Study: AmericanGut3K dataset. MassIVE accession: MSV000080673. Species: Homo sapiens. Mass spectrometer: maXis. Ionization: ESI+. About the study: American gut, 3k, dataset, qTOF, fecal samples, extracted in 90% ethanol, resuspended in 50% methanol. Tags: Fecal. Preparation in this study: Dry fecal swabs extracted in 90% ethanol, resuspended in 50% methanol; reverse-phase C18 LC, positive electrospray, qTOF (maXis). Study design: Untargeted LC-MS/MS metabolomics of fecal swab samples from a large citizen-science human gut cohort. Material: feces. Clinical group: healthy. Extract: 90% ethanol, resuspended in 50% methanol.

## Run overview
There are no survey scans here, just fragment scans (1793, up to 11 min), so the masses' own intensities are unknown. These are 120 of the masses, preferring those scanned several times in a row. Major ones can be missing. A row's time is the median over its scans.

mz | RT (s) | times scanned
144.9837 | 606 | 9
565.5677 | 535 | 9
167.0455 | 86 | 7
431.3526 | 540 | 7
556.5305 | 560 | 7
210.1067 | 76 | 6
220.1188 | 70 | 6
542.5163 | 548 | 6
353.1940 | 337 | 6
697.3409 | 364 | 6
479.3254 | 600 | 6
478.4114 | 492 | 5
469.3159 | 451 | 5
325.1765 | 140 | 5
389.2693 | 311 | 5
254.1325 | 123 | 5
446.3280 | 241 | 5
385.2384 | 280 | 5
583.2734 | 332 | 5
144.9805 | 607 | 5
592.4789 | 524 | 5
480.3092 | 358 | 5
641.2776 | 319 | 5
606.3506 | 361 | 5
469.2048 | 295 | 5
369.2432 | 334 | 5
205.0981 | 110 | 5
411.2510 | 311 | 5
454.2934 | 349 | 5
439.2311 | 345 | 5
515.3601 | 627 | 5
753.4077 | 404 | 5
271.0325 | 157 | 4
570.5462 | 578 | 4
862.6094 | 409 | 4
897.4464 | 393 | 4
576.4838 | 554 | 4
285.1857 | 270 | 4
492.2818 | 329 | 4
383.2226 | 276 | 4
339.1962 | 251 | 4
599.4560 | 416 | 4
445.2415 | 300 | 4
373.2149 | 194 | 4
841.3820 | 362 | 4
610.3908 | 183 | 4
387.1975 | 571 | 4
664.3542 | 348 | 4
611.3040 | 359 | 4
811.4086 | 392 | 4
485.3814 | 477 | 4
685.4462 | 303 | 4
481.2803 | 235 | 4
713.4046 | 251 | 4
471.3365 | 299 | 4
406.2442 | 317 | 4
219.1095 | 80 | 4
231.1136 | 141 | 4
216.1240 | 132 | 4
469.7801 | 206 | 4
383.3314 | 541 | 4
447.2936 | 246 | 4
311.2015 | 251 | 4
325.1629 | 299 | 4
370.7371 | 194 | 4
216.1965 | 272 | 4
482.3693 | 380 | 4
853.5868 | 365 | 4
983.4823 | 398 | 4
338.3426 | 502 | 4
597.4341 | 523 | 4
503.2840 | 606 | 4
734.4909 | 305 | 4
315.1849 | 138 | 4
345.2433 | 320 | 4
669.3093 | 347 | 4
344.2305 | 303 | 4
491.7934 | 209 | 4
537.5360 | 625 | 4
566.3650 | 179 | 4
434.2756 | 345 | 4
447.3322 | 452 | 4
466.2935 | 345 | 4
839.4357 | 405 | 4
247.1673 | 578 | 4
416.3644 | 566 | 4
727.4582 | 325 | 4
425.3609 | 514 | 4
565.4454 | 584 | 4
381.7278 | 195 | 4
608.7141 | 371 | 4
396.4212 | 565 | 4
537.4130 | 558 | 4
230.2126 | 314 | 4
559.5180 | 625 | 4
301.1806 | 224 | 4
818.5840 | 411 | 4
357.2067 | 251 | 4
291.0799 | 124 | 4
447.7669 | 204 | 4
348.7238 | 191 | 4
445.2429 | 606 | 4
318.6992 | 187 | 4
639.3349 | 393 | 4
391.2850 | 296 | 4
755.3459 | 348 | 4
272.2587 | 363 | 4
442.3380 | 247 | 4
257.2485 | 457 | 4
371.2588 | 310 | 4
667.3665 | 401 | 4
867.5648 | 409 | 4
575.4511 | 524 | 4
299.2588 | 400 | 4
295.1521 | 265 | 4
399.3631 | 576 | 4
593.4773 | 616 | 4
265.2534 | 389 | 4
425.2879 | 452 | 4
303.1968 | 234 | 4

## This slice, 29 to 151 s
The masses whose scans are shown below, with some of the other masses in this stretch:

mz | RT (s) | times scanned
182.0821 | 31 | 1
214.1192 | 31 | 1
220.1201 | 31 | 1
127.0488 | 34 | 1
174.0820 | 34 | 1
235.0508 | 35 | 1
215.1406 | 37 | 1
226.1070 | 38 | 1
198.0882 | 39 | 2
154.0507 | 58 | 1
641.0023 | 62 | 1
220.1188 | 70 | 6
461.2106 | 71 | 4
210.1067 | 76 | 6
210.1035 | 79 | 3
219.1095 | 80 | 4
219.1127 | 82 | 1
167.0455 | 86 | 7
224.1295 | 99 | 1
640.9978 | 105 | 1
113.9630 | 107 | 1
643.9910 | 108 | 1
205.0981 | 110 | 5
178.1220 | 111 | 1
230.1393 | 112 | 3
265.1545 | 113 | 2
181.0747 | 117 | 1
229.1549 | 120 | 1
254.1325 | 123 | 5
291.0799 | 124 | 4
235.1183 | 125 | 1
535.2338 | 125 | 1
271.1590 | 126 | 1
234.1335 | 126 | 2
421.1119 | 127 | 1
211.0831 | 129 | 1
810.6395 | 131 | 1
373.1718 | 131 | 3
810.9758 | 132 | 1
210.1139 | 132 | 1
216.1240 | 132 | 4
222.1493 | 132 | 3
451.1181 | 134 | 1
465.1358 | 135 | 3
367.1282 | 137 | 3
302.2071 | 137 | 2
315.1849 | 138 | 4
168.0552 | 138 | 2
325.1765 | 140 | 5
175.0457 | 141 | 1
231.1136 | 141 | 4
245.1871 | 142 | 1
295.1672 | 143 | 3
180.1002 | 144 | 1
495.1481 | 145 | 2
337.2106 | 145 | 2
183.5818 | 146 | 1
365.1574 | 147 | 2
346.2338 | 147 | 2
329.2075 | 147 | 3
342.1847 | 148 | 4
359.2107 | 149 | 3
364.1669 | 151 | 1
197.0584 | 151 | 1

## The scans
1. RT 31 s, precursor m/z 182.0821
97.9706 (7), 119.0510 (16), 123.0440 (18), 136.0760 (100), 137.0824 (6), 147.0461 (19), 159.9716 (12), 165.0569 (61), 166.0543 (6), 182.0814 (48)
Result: [M+H]+ of C9H11NO3: Tyrosine, NC(Cc1ccc(O)cc1)C(=O)O. (p = 0.91). Class: Carboxylic acids and derivatives. This scan alone may not settle the call.
Possible structures for C9H11NO3 [M+H]+ (probability): Tyrosine, NC(Cc1ccc(O)cc1)C(=O)O: 91%; not listed: 9%
Peak formulas, by exact mass: 182.0814 = precursor; 136.0760 = C8H10NO+ tyrosine immonium; 123.0440 = C7H7O2+ (loss of C2H5NO)

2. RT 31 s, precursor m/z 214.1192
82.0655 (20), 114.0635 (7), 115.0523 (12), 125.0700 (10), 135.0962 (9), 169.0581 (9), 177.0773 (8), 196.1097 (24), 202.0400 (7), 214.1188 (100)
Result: Ion formula probably C9H16N3O3+. This scan alone may not settle the call.

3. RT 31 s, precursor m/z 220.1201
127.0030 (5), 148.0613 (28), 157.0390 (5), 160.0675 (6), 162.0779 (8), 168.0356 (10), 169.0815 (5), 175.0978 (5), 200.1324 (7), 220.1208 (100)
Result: Ion formula probably C10H14N5O+. This scan alone may not settle the call.

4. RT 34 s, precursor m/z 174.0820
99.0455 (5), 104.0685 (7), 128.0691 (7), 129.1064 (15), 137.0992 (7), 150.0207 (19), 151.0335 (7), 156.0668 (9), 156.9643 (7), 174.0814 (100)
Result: No confident match or formula.

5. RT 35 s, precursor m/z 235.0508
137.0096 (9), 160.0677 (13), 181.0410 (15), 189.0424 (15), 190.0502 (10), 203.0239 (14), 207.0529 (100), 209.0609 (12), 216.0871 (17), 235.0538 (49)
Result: Likely metal adduct ion. This scan alone may not settle the call. (p = 0.78)

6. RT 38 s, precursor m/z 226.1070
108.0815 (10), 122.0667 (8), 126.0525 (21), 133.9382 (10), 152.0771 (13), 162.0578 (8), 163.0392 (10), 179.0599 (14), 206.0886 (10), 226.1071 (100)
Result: Ion formula probably C11H16NO4+.

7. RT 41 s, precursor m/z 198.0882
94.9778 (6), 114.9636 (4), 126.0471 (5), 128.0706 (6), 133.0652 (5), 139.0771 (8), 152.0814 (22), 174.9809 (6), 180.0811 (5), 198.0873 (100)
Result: Ion formula probably C8H12N3O3+. The call may need more than this one scan.

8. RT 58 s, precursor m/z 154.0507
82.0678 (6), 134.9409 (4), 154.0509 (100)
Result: Ion formula probably C7H8NO3+. This scan alone may not settle the call.

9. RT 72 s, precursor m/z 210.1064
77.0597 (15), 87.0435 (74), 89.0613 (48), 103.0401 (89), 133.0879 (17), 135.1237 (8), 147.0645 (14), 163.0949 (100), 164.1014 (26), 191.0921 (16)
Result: Losses from the precursor: CH2O2 to 164.1014.

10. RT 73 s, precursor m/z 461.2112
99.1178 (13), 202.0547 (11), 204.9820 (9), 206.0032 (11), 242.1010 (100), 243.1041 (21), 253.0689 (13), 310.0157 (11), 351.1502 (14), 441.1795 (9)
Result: Likely pantothenic acid, CC(C)(CO)C(O)C(=O)NCCC(=O)O (C9H17NO5, [2M+Na]+). (p = 0.84). Class: Organooxygen compounds. This ion alone may not settle the call.
Peak formulas, by exact mass: 242.1010 = C9H17NNaO5+; 99.1178 = C7H15+

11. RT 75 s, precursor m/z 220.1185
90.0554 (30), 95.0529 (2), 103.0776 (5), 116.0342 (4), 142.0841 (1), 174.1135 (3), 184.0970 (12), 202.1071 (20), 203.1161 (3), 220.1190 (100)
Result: Elutes with scan 10, and together they fit one molecule, C9H17NO5, as [2M+Na]+ there and [M+H]+ here. Putatively pantothenic acid (C9H17NO5, [M+H]+): CC(C)(CO)C(O)C(=O)NCCC(=O)O.
Peak formulas, by exact mass: 220.1190 = precursor; 202.1071 = C9H16NO4+ (loss of H2O); 184.0970 = C9H14NO3+ (loss of 2 H2O); 174.1135 = C8H16NO3+ (loss of CH2O2); 116.0342 = C4H6NO3+ from *C(=O)NCCC(=O)O; 90.0554 = C3H8NO2+

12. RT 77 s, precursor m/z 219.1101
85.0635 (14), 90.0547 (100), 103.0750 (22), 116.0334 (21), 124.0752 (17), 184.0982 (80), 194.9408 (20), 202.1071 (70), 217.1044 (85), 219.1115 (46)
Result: Small ions: 90.0547 C3H8NO2+.

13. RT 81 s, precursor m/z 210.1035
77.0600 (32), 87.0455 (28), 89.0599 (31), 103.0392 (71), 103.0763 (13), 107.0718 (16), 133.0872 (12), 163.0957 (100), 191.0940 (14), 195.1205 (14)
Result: Small ions: 133.0872 C6H13O3+.

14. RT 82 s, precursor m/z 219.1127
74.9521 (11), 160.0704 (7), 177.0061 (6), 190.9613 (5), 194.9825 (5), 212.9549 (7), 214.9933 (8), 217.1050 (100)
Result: Ion formula probably C12H15N2O2+. This scan alone may not settle the call.

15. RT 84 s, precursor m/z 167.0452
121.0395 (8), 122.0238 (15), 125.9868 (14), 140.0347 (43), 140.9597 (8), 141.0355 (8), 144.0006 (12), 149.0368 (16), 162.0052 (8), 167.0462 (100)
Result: Ion C7H7N2O3+, likely [M+H]+ of C7H6N2O3; structure open.

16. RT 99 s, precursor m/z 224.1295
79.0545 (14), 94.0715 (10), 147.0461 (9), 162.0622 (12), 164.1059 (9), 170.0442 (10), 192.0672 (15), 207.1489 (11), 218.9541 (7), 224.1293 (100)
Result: Ion formula probably C12H18NO3+. This scan alone may not settle the call.

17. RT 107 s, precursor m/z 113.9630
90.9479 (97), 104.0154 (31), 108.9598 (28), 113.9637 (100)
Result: Probably not a sample metabolite as such: iron adduct ion, FeC2H4NO+. This scan alone may not settle the call. (p = 0.93)

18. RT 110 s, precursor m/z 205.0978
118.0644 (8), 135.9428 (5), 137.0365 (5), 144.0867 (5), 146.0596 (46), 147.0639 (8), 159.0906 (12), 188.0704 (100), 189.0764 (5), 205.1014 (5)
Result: Likely Tryptophan, NC(Cc1c[nH]c2ccccc12)C(=O)O (C11H12N2O2, [M+H]+). This scan alone may not settle the call. (p = 0.86).
Possible structures for C11H12N2O2 [M+H]+ (probability): Tryptophan, NC(Cc1c[nH]c2ccccc12)C(=O)O: 86%; not listed: 14%
Peak formulas, by exact mass: 188.0704 = C11H10NO2+ (loss of NH3); 146.0596 = C9H8NO+ (loss of C2H5NO)

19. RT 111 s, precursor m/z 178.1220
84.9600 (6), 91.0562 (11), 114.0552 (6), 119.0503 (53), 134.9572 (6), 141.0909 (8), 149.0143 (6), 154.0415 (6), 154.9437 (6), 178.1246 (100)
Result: Ion formula probably C11H16NO+.

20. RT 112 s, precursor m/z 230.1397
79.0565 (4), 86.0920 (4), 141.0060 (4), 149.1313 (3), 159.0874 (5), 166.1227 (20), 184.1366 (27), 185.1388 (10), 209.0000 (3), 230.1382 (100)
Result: Ion formula probably C11H20NO4+. This scan alone may not settle the call.

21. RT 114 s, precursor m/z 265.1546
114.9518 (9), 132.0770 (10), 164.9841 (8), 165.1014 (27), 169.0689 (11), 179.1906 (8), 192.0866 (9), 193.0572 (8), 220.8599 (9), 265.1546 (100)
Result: Ion formula probably C14H21N2O3+. This scan alone may not settle the call.

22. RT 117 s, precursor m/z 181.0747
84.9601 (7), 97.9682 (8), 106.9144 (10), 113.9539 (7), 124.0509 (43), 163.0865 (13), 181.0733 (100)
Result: Ion formula probably C10H10N2Na+. This ion alone may not settle the call.

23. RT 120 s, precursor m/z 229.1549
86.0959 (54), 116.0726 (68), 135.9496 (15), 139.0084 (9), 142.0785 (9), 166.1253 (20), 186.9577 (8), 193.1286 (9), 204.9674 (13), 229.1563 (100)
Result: Ion C11H21N2O3+, likely [M+H]+ of C11H20N2O3; structure open.

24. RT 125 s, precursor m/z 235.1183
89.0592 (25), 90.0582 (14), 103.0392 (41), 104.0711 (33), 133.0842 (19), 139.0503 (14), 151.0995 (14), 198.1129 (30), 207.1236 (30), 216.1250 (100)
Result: Ion formula probably C10H19O6+. The call may need more than this one scan.

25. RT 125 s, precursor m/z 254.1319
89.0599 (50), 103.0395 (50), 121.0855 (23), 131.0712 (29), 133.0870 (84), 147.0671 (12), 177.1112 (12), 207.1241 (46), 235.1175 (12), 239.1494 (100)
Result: No confident match or formula.

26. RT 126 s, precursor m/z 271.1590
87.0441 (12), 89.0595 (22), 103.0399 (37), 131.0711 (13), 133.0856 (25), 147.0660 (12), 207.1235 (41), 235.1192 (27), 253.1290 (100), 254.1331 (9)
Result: No confident match or formula.

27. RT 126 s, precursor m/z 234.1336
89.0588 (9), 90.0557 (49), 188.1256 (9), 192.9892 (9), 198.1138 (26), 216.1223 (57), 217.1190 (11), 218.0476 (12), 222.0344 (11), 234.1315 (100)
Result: Losses from the precursor: 2 H2O to 198.1138. Small ions: 90.0557 C3H8NO2+.

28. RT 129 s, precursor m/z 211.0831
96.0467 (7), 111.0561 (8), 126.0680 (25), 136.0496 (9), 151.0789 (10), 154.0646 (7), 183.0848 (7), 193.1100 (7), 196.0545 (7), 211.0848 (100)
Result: Ion C8H11N4O3+, likely [M+H]+ of C8H10N4O3; structure open.

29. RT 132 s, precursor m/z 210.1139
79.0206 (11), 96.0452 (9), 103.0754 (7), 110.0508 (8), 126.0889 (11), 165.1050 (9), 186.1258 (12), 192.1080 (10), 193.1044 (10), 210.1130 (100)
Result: Ion formula C11H16NO3+; adduct and structure open. This scan alone may not settle the call.

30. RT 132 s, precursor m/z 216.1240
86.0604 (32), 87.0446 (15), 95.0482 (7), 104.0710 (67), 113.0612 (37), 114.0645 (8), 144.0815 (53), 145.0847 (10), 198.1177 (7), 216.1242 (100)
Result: Ion formula probably C10H18NO4+. This scan alone may not settle the call. (p = 0.84).
Possible structures for C10H19NO5 [M+H-H2O]+ (probability): Hopantenic acid, CC(C)(CO)C(O)C(=O)NCCCC(=O)O: 28%; not listed: 72%
Peak formulas, by exact mass: 216.1242 = precursor; 144.0815 = C10H10N+; 113.0612 = C6H9O2+; 104.0710 = C4H10NO2+; 87.0446 = C4H7O2+; 86.0604 = C4H8NO+

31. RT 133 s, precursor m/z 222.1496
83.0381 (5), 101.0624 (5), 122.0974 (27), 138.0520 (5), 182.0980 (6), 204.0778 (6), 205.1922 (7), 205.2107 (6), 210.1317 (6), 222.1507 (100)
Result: Ion formula probably C13H20NO2+. This scan alone may not settle the call.

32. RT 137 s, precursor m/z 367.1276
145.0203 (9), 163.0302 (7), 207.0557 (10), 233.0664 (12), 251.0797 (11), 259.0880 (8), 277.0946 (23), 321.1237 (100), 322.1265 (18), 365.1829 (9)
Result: Ion C20H19N2O5+, likely [M+H]+ of C20H18N2O5; structure open. This scan alone may not settle the call. (p = 0.73).
Peak formulas, by exact mass: 321.1237 = C19H17N2O3+ (loss of CH2O2); 277.0946 = C14H15NO5+•; 259.0880 = C17H11N2O+; 251.0797 = C12H13NO5+•; 207.0557 = C13H7N2O+

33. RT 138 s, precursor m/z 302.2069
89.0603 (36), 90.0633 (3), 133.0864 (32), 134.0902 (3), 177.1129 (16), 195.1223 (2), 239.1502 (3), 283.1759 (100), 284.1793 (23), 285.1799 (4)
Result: Probably not a sample metabolite as such: magnesium adduct ion, MgC16H31O2Na+. (p = 0.53)

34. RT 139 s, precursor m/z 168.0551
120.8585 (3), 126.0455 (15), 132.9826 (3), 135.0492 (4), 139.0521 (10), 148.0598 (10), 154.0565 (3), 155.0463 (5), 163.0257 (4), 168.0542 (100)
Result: Losses from the precursor: C2H2O to 126.0455.

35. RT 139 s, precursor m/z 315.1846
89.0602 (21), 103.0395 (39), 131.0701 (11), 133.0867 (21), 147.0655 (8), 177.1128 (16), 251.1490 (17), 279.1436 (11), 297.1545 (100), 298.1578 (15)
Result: Probably not a sample metabolite as such: magnesium adduct ion, MgC15H31O3S+. (p = 0.50)

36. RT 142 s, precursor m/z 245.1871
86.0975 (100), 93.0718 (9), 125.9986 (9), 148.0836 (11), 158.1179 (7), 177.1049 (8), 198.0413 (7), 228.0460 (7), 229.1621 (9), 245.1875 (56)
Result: Ion C12H25N2O3+, likely [M+H]+ of C12H24N2O3; structure open. This scan alone may not settle the call. (p = 0.83).
Possible structures for C12H24N2O3 [M+H]+ (probability): Leucylleucine, CC(C)CC(N)C(=O)NC(CC(C)C)C(=O)O: 24%; H-Leu-Ile-OH, CCC(C)C(NC(=O)C(N)CC(C)C)C(=O)O: 7%; H-Ile-Leu-OH, CCC(C)C(N)C(=O)NC(CC(C)C)C(=O)O: 5%; not listed: 64%
Peak formulas, by exact mass: 245.1875 = precursor; 158.1179 = C8H16NO2+ (loss of C4H9NO); 86.0975 = C5H12N+

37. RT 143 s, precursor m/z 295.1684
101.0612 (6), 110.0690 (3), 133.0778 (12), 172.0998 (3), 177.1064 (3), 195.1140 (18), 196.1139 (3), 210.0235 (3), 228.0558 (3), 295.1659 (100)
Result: Unknown.

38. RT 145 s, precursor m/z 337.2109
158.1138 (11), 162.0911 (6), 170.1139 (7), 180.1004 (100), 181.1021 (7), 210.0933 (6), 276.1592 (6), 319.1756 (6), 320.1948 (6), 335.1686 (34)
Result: Ion formula probably C16H30N2NaO4+. This scan alone may not settle the call. (p = 0.83).
Peak formulas, by exact mass: 276.1592 = C14H23NNaO3+ (loss of C2H7NO); 180.1004 = C8H15NNaO2+; 162.0911 = C10H12NO+

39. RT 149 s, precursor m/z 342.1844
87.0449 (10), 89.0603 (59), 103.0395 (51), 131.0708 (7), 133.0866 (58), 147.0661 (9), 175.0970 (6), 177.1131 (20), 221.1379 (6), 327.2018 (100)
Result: Probably not a sample metabolite as such: magnesium adduct ion, MgC18H28N3S+. (p = 0.64)

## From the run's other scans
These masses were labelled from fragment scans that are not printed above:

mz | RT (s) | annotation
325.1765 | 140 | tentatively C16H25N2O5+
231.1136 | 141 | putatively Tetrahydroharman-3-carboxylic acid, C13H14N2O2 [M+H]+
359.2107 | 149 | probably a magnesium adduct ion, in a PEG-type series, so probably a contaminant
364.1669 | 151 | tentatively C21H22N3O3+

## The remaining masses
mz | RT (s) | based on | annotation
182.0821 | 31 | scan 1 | likely Tyrosine, C9H11NO3 [M+H]+
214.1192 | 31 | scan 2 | tentatively C9H16N3O3+
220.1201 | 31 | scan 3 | tentatively C10H14N5O+
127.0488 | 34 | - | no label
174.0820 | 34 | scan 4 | no label
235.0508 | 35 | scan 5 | probably a metal adduct ion
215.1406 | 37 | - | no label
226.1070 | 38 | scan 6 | tentatively C11H16NO4+
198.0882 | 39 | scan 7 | tentatively C8H12N3O3+
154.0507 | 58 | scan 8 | tentatively C7H8NO3+
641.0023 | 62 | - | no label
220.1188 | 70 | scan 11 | putatively pantothenic acid, C9H17NO5 [M+H]+
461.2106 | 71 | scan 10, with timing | probably [2M+Na]+ of the molecule that gives 220.1188 (putatively pantothenic acid)
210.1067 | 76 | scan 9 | no label
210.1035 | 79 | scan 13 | no label
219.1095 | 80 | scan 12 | no label
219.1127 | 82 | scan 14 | tentatively C12H15N2O2+
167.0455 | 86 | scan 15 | probably C7H6N2O3 [M+H]+
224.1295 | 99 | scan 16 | tentatively C12H18NO3+
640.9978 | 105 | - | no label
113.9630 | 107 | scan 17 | probably an iron adduct ion
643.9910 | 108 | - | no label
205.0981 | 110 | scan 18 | likely Tryptophan, C11H12N2O2 [M+H]+
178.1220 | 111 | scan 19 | tentatively C11H16NO+
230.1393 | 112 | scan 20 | tentatively C11H20NO4+
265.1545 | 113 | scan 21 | tentatively C14H21N2O3+
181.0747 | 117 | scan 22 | tentatively C10H10N2Na+
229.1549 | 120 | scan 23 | probably C11H20N2O3 [M+H]+
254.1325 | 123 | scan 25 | no label
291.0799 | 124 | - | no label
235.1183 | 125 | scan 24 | tentatively C10H19O6+
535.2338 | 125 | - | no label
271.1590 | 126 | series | probably an ethoxylated polymer, one of a series with steps of C2H4O
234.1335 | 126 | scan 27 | no label
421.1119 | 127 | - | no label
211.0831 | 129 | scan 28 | probably C8H10N4O3 [M+H]+
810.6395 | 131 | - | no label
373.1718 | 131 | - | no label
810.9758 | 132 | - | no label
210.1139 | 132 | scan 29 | probably C11H16NO3+
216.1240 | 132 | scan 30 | tentatively C10H18NO4+
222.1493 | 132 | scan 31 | tentatively C13H20NO2+
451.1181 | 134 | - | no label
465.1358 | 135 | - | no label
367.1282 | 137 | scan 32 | probably C20H18N2O5 [M+H]+
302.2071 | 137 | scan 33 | probably a magnesium adduct ion
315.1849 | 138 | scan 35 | probably a magnesium adduct ion, in a PEG-type series, so probably a contaminant
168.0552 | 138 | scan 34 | no label
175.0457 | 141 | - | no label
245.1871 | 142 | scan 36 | probably C12H24N2O3 [M+H]+
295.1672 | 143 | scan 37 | no label
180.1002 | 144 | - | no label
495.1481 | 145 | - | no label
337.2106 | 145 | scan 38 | tentatively C16H30N2NaO4+
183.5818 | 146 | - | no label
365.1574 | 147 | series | probably an ethoxylated polymer, one of a series with steps of C2H4O
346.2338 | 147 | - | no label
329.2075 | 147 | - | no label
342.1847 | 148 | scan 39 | probably a magnesium adduct ion, in a PEG-type series, so probably a contaminant
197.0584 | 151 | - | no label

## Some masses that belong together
- At 70 s, 2 masses probably come from one molecule, putatively pantothenic acid (C9H17NO5): 220.1188 [M+H]+ and 461.2106 [2M+Na]+.